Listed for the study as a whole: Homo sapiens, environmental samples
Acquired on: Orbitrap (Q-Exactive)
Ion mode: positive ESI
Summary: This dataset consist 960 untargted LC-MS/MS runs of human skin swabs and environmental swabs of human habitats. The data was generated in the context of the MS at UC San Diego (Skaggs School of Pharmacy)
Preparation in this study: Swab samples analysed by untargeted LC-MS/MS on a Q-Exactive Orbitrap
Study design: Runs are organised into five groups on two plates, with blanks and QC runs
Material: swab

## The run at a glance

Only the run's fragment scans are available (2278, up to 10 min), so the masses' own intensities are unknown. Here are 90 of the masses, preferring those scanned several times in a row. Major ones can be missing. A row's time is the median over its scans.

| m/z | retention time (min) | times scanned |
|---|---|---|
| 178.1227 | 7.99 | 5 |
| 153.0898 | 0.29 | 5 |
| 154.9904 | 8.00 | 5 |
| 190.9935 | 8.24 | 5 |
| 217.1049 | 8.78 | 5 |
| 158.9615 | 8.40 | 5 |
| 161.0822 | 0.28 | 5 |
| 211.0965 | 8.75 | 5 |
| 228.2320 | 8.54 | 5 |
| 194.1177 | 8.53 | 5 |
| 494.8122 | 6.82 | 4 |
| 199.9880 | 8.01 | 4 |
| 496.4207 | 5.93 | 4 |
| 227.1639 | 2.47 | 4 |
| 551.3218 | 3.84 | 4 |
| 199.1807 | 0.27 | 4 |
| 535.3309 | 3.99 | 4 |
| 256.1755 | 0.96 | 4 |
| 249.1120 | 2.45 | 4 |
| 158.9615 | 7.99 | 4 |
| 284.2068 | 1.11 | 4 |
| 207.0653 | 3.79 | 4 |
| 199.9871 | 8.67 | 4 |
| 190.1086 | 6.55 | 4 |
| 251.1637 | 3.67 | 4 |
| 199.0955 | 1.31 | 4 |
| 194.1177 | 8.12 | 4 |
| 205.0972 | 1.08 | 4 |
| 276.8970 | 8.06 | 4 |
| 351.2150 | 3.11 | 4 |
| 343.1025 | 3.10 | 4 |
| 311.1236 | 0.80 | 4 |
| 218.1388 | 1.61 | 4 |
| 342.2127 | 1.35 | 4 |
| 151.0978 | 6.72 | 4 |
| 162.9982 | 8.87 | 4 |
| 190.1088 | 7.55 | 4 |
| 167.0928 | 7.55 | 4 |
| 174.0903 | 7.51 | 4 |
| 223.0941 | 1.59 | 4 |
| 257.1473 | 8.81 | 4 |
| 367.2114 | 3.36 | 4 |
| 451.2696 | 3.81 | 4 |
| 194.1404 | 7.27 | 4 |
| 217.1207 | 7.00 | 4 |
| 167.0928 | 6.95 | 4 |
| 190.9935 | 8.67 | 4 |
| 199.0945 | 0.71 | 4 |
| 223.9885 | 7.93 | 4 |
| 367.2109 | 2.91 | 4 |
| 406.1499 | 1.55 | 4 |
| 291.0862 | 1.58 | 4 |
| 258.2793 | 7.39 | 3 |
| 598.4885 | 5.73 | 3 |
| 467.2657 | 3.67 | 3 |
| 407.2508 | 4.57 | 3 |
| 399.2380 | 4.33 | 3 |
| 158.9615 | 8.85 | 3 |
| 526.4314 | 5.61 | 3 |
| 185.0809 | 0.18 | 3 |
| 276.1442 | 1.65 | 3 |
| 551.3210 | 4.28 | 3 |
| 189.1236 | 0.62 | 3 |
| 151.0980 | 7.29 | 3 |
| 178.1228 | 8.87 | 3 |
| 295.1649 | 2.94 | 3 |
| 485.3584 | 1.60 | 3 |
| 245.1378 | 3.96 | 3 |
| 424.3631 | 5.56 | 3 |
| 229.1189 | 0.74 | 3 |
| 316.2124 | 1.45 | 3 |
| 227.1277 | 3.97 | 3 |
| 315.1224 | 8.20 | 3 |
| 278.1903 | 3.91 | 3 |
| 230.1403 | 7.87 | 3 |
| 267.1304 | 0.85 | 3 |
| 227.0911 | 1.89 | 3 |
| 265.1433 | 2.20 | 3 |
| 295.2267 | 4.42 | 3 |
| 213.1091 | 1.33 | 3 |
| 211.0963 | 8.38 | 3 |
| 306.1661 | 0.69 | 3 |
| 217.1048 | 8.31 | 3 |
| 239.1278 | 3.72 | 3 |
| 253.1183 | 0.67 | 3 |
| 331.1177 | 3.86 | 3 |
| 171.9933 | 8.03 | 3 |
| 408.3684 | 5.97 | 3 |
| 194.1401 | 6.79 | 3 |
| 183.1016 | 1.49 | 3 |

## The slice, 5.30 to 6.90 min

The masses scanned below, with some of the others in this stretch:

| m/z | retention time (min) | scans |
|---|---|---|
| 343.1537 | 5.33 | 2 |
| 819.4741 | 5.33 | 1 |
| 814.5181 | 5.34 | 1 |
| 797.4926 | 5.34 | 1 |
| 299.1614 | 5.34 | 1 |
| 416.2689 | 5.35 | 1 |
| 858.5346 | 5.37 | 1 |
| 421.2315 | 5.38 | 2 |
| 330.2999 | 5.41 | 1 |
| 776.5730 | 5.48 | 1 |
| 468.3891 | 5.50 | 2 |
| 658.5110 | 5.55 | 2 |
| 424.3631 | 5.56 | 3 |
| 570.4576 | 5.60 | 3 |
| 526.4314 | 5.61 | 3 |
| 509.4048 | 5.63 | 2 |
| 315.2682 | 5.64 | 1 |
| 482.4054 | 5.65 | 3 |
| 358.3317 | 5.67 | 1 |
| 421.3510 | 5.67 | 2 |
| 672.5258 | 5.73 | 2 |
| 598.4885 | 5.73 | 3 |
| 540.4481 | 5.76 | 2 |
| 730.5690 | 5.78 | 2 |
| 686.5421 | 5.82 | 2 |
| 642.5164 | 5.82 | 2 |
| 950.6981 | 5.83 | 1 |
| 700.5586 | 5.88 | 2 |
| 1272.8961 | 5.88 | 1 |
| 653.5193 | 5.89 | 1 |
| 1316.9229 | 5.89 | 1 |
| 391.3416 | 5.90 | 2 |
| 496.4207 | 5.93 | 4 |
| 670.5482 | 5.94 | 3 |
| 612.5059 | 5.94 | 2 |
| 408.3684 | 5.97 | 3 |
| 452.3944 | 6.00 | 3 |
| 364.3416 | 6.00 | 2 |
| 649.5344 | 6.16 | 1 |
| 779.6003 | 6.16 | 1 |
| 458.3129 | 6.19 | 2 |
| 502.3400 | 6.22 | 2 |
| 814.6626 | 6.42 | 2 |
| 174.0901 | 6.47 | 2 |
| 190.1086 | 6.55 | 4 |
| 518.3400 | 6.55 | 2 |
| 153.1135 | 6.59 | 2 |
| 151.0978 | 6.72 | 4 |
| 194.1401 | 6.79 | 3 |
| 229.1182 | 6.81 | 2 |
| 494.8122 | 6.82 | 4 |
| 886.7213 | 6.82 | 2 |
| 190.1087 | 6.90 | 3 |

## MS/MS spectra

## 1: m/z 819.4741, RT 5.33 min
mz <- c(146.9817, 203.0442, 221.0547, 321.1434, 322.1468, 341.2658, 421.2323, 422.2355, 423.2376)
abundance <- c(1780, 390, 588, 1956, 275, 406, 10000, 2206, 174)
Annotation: Ion formula C36H78NaO14P2+; adduct and structure open. Class: Organic phosphoric acids and derivatives.
Peak assignments:
  m/z 421.2323 C18H39NaO7P+
  m/z 341.2658 C18H38NaO4+
  m/z 321.1434 C12H27NaO6P+
  m/z 221.0547 C6H15NaO5P+

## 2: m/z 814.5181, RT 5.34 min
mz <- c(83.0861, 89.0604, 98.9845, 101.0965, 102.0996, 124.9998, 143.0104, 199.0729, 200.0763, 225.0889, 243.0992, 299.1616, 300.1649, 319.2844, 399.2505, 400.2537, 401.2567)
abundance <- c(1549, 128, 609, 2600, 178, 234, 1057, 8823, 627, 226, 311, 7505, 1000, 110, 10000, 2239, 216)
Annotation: Likely Tri(butoxyethyl)phosphate, CCCCOCCOP(=O)(OCCOCCCC)OCCOCCCC (C18H39O7P, [2M+NH4]+). Class: Organic phosphoric acids and derivatives. Another ion of the same compound would help confirm this.
Peak assignments:
  m/z 399.2505 C18H40O7P+
  m/z 299.1616 C12H28O6P+ from *OP(=O)(OCCOCCCC)OCCOCCCC
  m/z 199.0729 C6H16O5P+
  m/z 143.0104 C2H8O5P+
  m/z 101.0965 C6H13O+ from *CCOCCCC
  m/z 98.9845 H4O4P+
  m/z 83.0861 C6H11+

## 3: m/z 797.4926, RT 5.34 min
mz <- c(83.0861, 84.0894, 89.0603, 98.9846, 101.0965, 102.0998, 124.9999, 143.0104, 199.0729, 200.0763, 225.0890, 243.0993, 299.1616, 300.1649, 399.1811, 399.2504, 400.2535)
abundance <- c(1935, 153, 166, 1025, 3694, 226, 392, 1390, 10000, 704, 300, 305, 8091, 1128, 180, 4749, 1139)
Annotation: Comes out with scan 2, and together they fit one molecule, C18H39O7P, as [2M+NH4]+ there and [2M+H]+ here. The ion is then C36H79O14P2+.
Peak assignments:
  m/z 399.2504 C18H40O7P+
  m/z 299.1616 C12H28O6P+
  m/z 199.0729 C6H16O5P+
  m/z 143.0104 C2H8O5P+
  m/z 101.0965 C6H13O+
  m/z 98.9846 H4O4P+
  m/z 83.0861 C6H11+

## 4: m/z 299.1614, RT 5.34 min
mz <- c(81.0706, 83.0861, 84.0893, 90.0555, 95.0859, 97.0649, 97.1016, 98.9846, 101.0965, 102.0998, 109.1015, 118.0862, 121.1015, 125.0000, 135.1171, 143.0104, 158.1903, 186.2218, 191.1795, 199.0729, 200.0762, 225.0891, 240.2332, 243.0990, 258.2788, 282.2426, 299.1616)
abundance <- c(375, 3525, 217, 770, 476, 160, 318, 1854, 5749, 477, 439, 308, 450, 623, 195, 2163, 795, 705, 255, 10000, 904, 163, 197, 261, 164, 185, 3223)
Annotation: [M+H]+ of C12H27O6P. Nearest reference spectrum Bis(2-butoxyethyl) hydrogen phosphate, CCCCOCCOP(=O)(O)OCCOCCCC; the fit is partial, so an isomer is as likely.
Peak assignments:
  m/z 299.1616 precursor
  m/z 243.0990 C8H20O6P+ (C4H8 lost)
  m/z 199.0729 C6H16O5P+
  m/z 143.0104 C2H8O5P+
  m/z 101.0965 C6H13O+
  m/z 98.9846 H4O4P+
  m/z 83.0861 C6H11+

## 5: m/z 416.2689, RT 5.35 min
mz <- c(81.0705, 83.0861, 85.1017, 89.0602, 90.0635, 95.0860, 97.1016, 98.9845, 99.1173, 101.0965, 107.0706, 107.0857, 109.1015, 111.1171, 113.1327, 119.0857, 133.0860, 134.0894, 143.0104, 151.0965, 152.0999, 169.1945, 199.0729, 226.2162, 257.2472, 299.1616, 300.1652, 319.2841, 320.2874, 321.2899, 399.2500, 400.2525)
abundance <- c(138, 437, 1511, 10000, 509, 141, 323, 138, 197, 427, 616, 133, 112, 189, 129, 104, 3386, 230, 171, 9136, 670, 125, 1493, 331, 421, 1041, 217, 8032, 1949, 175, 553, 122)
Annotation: [M+NH4]+ of C18H38O7S; probably 2-[2-(2-dodecoxyethoxy)ethoxy]ethyl hydrogen sulfate, CCCCCCCCCCCCOCCOCCOCCOS(=O)(=O)O or a near isomer. Class: Organic sulfuric acids and derivatives.
Peak assignments:
  m/z 319.2841 C18H39O4+ (H3NO3S lost)
  m/z 257.2472 C16H33O2+
  m/z 151.0965 C6H15O4+
  m/z 133.0860 C6H13O3+
  m/z 107.0706 C4H11O3+
  m/z 101.0965 C6H13O+
  m/z 89.0602 C4H9O2+
  m/z 85.1017 C6H13+
  m/z 83.0861 C6H11+

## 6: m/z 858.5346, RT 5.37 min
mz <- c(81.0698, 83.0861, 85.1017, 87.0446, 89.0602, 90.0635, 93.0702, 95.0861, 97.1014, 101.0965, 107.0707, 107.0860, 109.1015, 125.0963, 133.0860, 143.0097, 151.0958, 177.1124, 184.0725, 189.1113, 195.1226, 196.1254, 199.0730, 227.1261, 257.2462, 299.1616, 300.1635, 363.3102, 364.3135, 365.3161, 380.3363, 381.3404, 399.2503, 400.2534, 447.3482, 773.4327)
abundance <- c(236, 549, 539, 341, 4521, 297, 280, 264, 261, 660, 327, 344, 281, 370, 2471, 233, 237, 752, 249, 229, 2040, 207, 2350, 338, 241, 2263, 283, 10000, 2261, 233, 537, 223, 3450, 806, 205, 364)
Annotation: Fragments with one fitting formula: 101.0965 C6H13O+, 89.0602 C4H9O2+, 85.1017 C6H13+, 83.0861 C6H11+. Possible markers: 89.0602 (polyethylene glycol unit). Formula: undetermined. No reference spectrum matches.

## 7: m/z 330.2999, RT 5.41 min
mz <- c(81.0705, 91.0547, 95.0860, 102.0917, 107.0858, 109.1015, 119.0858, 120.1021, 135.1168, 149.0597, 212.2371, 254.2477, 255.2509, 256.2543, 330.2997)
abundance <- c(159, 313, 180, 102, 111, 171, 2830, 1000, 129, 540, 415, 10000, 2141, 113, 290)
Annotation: Ion C19H40NO3+, likely [M+H]+ of C19H39NO3; structure open. Class: Fatty Acyls.
Peak assignments:
  m/z 330.2997 precursor
  m/z 254.2477 C16H32NO+ (C3H8O2 lost)
  m/z 212.2371 C14H30N+
  m/z 120.1021 C5H14NO2+
  m/z 119.0858 C9H11+

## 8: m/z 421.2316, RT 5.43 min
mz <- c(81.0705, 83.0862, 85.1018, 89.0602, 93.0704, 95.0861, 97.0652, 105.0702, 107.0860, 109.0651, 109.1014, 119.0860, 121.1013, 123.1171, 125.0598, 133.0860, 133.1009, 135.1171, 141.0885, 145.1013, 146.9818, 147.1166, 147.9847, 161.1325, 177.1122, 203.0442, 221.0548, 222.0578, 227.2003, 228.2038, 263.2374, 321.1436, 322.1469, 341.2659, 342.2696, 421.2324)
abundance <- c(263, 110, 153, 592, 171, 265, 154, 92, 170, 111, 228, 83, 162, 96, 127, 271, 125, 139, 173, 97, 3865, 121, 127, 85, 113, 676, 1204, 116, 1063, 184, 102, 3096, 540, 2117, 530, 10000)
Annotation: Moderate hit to Tri(butoxyethyl)phosphate, CCCCOCCOP(=O)(OCCOCCCC)OCCOCCCC; C18H39O7P as [M+Na]+. The formula is firmer than the structure. Compound class: Organic phosphoric acids and derivatives.
Peak assignments:
  m/z 421.2324 precursor
  m/z 321.1436 C12H27NaO6P+
  m/z 221.0548 C6H15NaO5P+
  m/z 203.0442 C6H13NaO4P+
  m/z 146.9818 C2H5NaO4P+
  m/z 141.0885 C6H14NaO2+

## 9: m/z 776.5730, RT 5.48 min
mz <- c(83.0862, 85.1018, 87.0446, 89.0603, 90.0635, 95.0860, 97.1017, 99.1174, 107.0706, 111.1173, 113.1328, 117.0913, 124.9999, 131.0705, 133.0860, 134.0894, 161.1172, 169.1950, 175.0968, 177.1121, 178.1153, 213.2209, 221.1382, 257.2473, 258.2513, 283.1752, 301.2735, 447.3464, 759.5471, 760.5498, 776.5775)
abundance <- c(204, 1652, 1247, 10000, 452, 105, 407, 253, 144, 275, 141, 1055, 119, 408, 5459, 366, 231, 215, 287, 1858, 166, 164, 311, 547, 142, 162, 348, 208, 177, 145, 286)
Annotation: Ion C38H82NO14+, likely [M+NH4]+ of C38H78O14; structure open. Class: Organooxygen compounds.
Peak assignments:
  m/z 776.5775 precursor
  m/z 257.2473 C16H33O2+
  m/z 177.1121 C8H17O4+
  m/z 133.0860 C6H13O3+
  m/z 131.0705 C6H11O3+
  m/z 117.0913 C6H13O2+
  m/z 97.1017 C7H13+
  m/z 89.0603 C4H9O2+
  m/z 87.0446 C4H7O2+
  m/z 85.1018 C6H13+

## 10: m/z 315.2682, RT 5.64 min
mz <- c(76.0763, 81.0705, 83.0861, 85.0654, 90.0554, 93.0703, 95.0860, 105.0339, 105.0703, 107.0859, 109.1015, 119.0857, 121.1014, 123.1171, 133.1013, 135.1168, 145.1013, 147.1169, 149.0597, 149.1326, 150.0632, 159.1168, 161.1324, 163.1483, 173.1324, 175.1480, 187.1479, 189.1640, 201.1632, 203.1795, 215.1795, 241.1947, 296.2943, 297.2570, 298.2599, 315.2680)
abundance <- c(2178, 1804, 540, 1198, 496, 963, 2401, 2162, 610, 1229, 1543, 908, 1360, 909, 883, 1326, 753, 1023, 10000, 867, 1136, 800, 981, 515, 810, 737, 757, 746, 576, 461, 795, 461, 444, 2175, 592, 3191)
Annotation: Ion formula C22H35O+; adduct and structure open. Class: Steroids and steroid derivatives.
Peak assignments:
  m/z 315.2680 precursor
  m/z 297.2570 C22H33+ (H2O lost)
  m/z 241.1947 C18H25+ (C4H10O lost)
  m/z 215.1795 C16H23+
  m/z 203.1795 C15H23+
  m/z 201.1632 C15H21+
  m/z 189.1640 C14H21+
  m/z 187.1479 C14H19+
  m/z 175.1480 C13H19+
  m/z 173.1324 C13H17+
  m/z 163.1483 C12H19+
  m/z 161.1324 C12H17+
  m/z 159.1168 C12H15+
  m/z 149.1326 C11H17+
  m/z 147.1169 C11H15+
  m/z 145.1013 C11H13+
  m/z 135.1168 C10H15+
  m/z 133.1013 C10H13+
  m/z 123.1171 C9H15+
  m/z 121.1014 C9H13+
  m/z 119.0857 C9H11+
  m/z 109.1015 C8H13+
  m/z 107.0859 C8H11+
  m/z 105.0703 C8H9+
  m/z 105.0339 C7H5O+
  m/z 95.0860 C7H11+
  m/z 93.0703 C7H9+
  m/z 85.0654 C5H9O+
  m/z 83.0861 C6H11+
  m/z 81.0705 C6H9+
Candidates for C22H34O [M+H]+, with the chance of each:
  CC(=O)C1CCC2C3CC=C4CC(C)CCC4(C)C3CCC12C 16%
  other 84%

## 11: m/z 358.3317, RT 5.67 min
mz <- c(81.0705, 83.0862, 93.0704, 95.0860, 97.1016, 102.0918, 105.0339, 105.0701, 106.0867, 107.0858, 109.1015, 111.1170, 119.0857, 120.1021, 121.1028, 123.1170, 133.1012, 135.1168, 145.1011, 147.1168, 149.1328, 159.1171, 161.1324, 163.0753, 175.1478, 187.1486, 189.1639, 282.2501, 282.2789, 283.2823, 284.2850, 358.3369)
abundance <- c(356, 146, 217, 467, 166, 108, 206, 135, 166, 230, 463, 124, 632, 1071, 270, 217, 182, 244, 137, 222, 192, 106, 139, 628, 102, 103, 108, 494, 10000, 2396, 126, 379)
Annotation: Ion C21H44NO3+, likely [M+H]+ of C21H43NO3; structure open. Class: Fatty Acyls.
Peak assignments:
  m/z 282.2789 C18H36NO+ (C3H8O2 lost)
  m/z 120.1021 C5H14NO2+
  m/z 119.0857 C9H11+
  m/z 109.1015 C8H13+
  m/z 95.0860 C7H11+
Candidates for C21H43NO3 [M+H]+, with the chance of each:
  CCCCCCCCCCCCCCCC(=O)NCCOCCOC (in silico) 14%
  other 86%

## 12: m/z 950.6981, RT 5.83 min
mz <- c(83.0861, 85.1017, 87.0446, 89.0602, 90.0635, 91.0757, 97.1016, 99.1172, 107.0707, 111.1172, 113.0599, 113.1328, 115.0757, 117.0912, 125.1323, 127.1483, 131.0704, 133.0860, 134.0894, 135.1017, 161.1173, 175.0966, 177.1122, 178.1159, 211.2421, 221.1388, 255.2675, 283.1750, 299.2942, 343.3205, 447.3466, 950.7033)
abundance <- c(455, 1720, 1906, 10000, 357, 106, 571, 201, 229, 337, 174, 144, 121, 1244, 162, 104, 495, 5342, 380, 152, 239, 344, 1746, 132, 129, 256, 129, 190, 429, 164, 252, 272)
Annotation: Ion C47H100NO17+, likely [M+NH4]+ of C47H96O17; structure open. Class: Organooxygen compounds.
Peak assignments:
  m/z 950.7033 precursor
  m/z 299.2942 C19H39O2+
  m/z 177.1122 C8H17O4+
  m/z 133.0860 C6H13O3+
  m/z 131.0704 C6H11O3+
  m/z 117.0912 C6H13O2+
  m/z 97.1016 C7H13+
  m/z 89.0602 C4H9O2+
  m/z 87.0446 C4H7O2+
  m/z 85.1017 C6H13+
  m/z 83.0861 C6H11+
Candidates for C47H96O17 [M+NH4]+, with the chance of each:
  CCCCCCCCCCCCCCCOCCOCCOCCOCCOCCOCCOCCOCCOCCOCCOCCOCCOCCOCCOCCOCCO 29%
  other 71%

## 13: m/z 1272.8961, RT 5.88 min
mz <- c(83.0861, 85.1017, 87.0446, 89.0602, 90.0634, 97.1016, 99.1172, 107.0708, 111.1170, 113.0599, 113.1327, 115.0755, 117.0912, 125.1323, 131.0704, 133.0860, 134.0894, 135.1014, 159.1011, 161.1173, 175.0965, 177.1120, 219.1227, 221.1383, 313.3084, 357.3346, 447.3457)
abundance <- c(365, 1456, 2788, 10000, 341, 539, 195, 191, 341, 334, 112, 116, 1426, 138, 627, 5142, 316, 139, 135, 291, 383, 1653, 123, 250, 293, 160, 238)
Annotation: [M+NH4]+ of C62H126O24; a weak lead is CCCCCCCCCCCCCCCCOCCOCCOCCOCCOCCOCCOCCOCCOCCOCCOCCOCCOCCOCCOCCOCCOCCOCCOCCOCCOCCOCCOCCO or something close to it.
Peak assignments:
  m/z 177.1120 C8H17O4+
  m/z 133.0860 C6H13O3+
  m/z 131.0704 C6H11O3+
  m/z 117.0912 C6H13O2+
  m/z 97.1016 C7H13+
  m/z 89.0602 C4H9O2+
  m/z 87.0446 C4H7O2+
  m/z 85.1017 C6H13+
Candidates for C62H126O24 [M+NH4]+, with the chance of each:
  CCCCCCCCCCCCCCCCOCCOCCOCCOCCOCCOCCOCCOCCOCCOCCOCCOCCOCCOCCOCCOCCOCCOCCOCCOCCOCCOCCOCCO 34%
  other 66%

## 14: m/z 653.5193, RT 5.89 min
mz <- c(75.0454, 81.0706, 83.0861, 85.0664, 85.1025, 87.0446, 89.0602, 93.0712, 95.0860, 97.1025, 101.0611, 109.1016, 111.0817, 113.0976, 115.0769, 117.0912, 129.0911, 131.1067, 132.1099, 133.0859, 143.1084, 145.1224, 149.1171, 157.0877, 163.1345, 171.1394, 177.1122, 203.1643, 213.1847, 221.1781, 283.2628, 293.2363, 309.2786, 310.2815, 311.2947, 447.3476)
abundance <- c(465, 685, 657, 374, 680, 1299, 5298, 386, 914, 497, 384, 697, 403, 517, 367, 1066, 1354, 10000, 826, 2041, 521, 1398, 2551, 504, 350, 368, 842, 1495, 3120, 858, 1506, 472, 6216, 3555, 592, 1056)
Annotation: Ion formula C35H73O10+; adduct and structure open. Another ion of the same compound would help confirm this.
Peak assignments:
  m/z 311.2947 C20H39O2+
  m/z 309.2786 C20H37O2+
  m/z 283.2628 C18H35O2+
  m/z 213.1847 C13H25O2+
  m/z 203.1643 C11H23O3+
  m/z 149.1171 C7H17O3+
  m/z 145.1224 C8H17O2+
  m/z 131.1067 C7H15O2+
  m/z 129.0911 C7H13O2+
  m/z 117.0912 C6H13O2+
  m/z 109.1016 C8H13+
  m/z 95.0860 C7H11+
  m/z 87.0446 C4H7O2+
  m/z 83.0861 C6H11+
  m/z 81.0706 C6H9+

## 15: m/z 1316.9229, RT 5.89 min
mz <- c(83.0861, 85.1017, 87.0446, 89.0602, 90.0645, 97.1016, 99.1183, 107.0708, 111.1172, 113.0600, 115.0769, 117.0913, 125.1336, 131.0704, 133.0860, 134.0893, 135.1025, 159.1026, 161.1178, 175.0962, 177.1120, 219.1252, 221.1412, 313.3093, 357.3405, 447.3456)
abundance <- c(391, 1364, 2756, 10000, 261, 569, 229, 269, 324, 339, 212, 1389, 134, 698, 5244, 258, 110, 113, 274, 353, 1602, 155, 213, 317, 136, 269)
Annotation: [M+NH4]+ of C64H130O25; a weak lead is CCCCCCCCCCCCCCCCOCCOCCOCCOCCOCCOCCOCCOCCOCCOCCOCCOCCOCCOCCOCCOCCOCCOCCOCCOCCOCCOCCOCCOCCO or something close to it.
Peak assignments:
  m/z 177.1120 C8H17O4+
  m/z 133.0860 C6H13O3+
  m/z 131.0704 C6H11O3+
  m/z 117.0913 C6H13O2+
  m/z 97.1016 C7H13+
  m/z 89.0602 C4H9O2+
  m/z 87.0446 C4H7O2+
  m/z 85.1017 C6H13+

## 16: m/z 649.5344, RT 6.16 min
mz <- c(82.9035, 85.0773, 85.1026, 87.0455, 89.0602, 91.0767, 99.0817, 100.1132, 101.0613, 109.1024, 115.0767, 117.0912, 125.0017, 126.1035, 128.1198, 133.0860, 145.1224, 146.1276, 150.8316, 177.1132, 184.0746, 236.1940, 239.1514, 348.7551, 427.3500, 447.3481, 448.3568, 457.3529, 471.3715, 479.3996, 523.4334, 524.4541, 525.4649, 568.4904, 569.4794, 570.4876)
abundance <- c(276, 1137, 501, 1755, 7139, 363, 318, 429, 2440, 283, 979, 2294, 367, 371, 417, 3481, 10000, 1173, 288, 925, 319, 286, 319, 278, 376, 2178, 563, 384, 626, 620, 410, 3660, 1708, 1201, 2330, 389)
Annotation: Fragments with one fitting formula: 117.0912 C6H13O2+, 89.0602 C4H9O2+. Possible markers: 89.0602 (polyethylene glycol unit). Formula: undetermined. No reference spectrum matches.

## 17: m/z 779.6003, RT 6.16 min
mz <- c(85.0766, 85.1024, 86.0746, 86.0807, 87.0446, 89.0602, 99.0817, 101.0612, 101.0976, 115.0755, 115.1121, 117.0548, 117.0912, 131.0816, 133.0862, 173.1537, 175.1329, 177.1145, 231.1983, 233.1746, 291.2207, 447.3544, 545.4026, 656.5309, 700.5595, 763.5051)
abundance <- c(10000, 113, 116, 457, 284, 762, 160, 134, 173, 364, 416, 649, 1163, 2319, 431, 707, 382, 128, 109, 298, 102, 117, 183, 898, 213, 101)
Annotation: Fragments with one fitting formula: 131.0816 C5H11N2O2+, 117.0912 C6H13O2+, 117.0548 C5H9O3+, 89.0602 C4H9O2+, 85.0766 C4H9N2+. Formula: undetermined. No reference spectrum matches.

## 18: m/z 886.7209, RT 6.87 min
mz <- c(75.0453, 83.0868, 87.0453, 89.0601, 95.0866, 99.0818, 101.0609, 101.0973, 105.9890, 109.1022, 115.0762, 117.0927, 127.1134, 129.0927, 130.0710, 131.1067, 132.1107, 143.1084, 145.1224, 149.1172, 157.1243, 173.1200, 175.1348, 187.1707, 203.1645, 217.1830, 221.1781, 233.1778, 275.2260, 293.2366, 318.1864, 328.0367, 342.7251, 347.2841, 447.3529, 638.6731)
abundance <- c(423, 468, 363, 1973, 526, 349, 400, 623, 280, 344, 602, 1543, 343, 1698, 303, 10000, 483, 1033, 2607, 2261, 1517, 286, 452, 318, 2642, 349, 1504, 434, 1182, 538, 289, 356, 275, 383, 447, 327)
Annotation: Ion C47H100NO13+, likely [M+NH4]+ of C47H96O13; structure open. Class: Organooxygen compounds. This scan alone may not settle the call.
Peak assignments:
  m/z 275.2260 C18H29NO+•
  m/z 221.1781 C14H23NO+•
  m/z 203.1645 C11H23O3+
  m/z 149.1172 C7H17O3+
  m/z 145.1224 C8H17O2+
  m/z 131.1067 C7H15O2+
  m/z 115.0762 C6H11O2+
  m/z 95.0866 C7H11+

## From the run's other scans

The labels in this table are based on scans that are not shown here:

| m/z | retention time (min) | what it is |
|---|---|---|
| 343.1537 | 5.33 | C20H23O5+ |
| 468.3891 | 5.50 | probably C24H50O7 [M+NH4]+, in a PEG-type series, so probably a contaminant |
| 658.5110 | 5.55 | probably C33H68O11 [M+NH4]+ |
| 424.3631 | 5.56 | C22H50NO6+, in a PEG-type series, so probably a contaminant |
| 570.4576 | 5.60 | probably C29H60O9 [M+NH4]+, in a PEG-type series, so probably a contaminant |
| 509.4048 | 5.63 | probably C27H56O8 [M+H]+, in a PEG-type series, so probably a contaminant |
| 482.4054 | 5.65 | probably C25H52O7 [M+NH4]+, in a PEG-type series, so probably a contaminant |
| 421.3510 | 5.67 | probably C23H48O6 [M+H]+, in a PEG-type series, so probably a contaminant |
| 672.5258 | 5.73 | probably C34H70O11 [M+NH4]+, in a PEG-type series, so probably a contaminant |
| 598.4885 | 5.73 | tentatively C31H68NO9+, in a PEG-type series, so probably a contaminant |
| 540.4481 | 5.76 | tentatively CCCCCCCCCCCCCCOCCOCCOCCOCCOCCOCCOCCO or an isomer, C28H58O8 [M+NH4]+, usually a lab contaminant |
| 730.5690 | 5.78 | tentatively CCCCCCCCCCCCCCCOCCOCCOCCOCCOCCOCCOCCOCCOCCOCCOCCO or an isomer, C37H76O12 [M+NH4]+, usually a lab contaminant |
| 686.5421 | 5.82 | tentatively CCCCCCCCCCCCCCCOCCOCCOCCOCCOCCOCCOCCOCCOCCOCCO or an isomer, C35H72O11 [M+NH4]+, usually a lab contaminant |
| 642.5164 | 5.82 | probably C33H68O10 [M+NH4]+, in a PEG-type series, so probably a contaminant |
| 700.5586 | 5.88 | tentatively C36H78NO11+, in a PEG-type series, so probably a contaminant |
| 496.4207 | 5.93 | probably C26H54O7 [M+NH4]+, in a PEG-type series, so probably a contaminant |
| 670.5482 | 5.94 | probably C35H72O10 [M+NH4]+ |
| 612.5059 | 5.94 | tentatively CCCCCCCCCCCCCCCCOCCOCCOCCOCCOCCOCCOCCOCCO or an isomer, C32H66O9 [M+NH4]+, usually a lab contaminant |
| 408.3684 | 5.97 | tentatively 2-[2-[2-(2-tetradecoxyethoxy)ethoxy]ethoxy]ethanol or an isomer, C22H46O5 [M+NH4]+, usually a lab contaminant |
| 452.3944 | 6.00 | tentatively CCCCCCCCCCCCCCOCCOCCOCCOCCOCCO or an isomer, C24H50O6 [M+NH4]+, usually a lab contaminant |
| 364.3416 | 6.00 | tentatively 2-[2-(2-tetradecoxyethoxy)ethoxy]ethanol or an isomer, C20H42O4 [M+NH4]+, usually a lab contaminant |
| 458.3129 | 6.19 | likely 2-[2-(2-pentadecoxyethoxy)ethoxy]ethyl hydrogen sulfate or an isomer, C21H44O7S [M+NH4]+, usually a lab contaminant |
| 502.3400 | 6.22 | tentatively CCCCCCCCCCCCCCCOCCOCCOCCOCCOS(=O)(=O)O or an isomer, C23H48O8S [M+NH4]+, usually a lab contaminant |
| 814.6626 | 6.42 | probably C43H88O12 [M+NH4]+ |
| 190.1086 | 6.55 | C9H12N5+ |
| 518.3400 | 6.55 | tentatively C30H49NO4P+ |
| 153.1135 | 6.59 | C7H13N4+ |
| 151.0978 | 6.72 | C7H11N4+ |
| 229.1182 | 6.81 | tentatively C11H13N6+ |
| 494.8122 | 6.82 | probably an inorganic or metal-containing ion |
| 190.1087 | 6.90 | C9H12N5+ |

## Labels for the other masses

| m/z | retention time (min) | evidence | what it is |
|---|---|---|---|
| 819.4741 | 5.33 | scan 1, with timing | probably [2M+Na]+ of the molecule that gives 814.5181 (likely Tri(butoxyethyl)phosphate), usually a lab contaminant |
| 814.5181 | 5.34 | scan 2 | likely Tri(butoxyethyl)phosphate, C18H39O7P [2M+NH4]+, usually a lab contaminant |
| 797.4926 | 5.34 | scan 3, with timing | probably [2M+H]+ of the molecule that gives 814.5181 (likely Tri(butoxyethyl)phosphate), usually a lab contaminant |
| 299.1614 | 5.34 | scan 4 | tentatively Bis(2-butoxyethyl) hydrogen phosphate or an isomer, C12H27O6P [M+H]+, usually a lab contaminant |
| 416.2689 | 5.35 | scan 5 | likely 2-[2-(2-dodecoxyethoxy)ethoxy]ethyl hydrogen sulfate or an isomer, C18H38O7S [M+NH4]+, usually a lab contaminant |
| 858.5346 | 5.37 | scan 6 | unlabelled |
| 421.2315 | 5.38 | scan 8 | tentatively Tri(butoxyethyl)phosphate or an isomer, C18H39O7P [M+Na]+, usually a lab contaminant |
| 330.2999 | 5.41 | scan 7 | probably C19H39NO3 [M+H]+ |
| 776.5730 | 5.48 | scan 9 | probably C38H78O14 [M+NH4]+, in a PEG-type series, so probably a contaminant |
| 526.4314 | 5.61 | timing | probably [M+NH4]+ of the molecule that gives 509.4048 (C27H56O8), in a PEG-type series, so probably a contaminant |
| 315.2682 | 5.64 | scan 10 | C22H35O+ |
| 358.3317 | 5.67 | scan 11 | probably C21H43NO3 [M+H]+ |
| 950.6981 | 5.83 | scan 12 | probably C47H96O17 [M+NH4]+, in a PEG-type series, so probably a contaminant |
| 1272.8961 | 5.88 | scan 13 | tentatively CCCCCCCCCCCCCCCCOCCOCCOCCOCCOCCOCCOCCOCCOCCOCCOCCOCCOCCOCCOCCOCCOCCOCCOCCOCCOCCOCCOCCO or an isomer, C62H126O24 [M+NH4]+, usually a lab contaminant |
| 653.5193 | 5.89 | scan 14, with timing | probably [M+H]+ of the molecule that gives 670.5482 (C35H72O10) |
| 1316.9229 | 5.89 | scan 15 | tentatively CCCCCCCCCCCCCCCCOCCOCCOCCOCCOCCOCCOCCOCCOCCOCCOCCOCCOCCOCCOCCOCCOCCOCCOCCOCCOCCOCCOCCOCCO or an isomer, C64H130O25 [M+NH4]+, usually a lab contaminant |
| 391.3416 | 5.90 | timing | probably [M+H]+ of the molecule that gives 408.3684 (C22H46O5), usually a lab contaminant |
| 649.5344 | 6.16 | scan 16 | unlabelled |
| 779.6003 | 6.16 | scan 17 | unlabelled |
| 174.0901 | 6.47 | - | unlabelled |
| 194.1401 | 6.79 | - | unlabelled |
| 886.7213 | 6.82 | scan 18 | probably C47H96O13 [M+NH4]+ |

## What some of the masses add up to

- At 5.34 min, 3 masses probably come from one molecule, likely Tri(butoxyethyl)phosphate (C18H39O7P), usually a lab contaminant: 814.5181 [2M+NH4]+, 797.4926 [2M+H]+ and 819.4741 [2M+Na]+.
- At 5.63 min, 2 masses probably come from one molecule, C27H56O8, in a PEG-type series, so probably a contaminant: 509.4048 [M+H]+ and 526.4314 [M+NH4]+.
- At 5.94 min, 2 masses probably come from one molecule, C35H72O10: 670.5482 [M+NH4]+ and 653.5193 [M+H]+.
- At 5.97 min, 2 masses probably come from one molecule, tentatively 2-[2-[2-(2-tetradecoxyethoxy)ethoxy]ethoxy]ethanol or an isomer (C22H46O5), usually a lab contaminant: 408.3684 [M+NH4]+ and 391.3416 [M+H]+.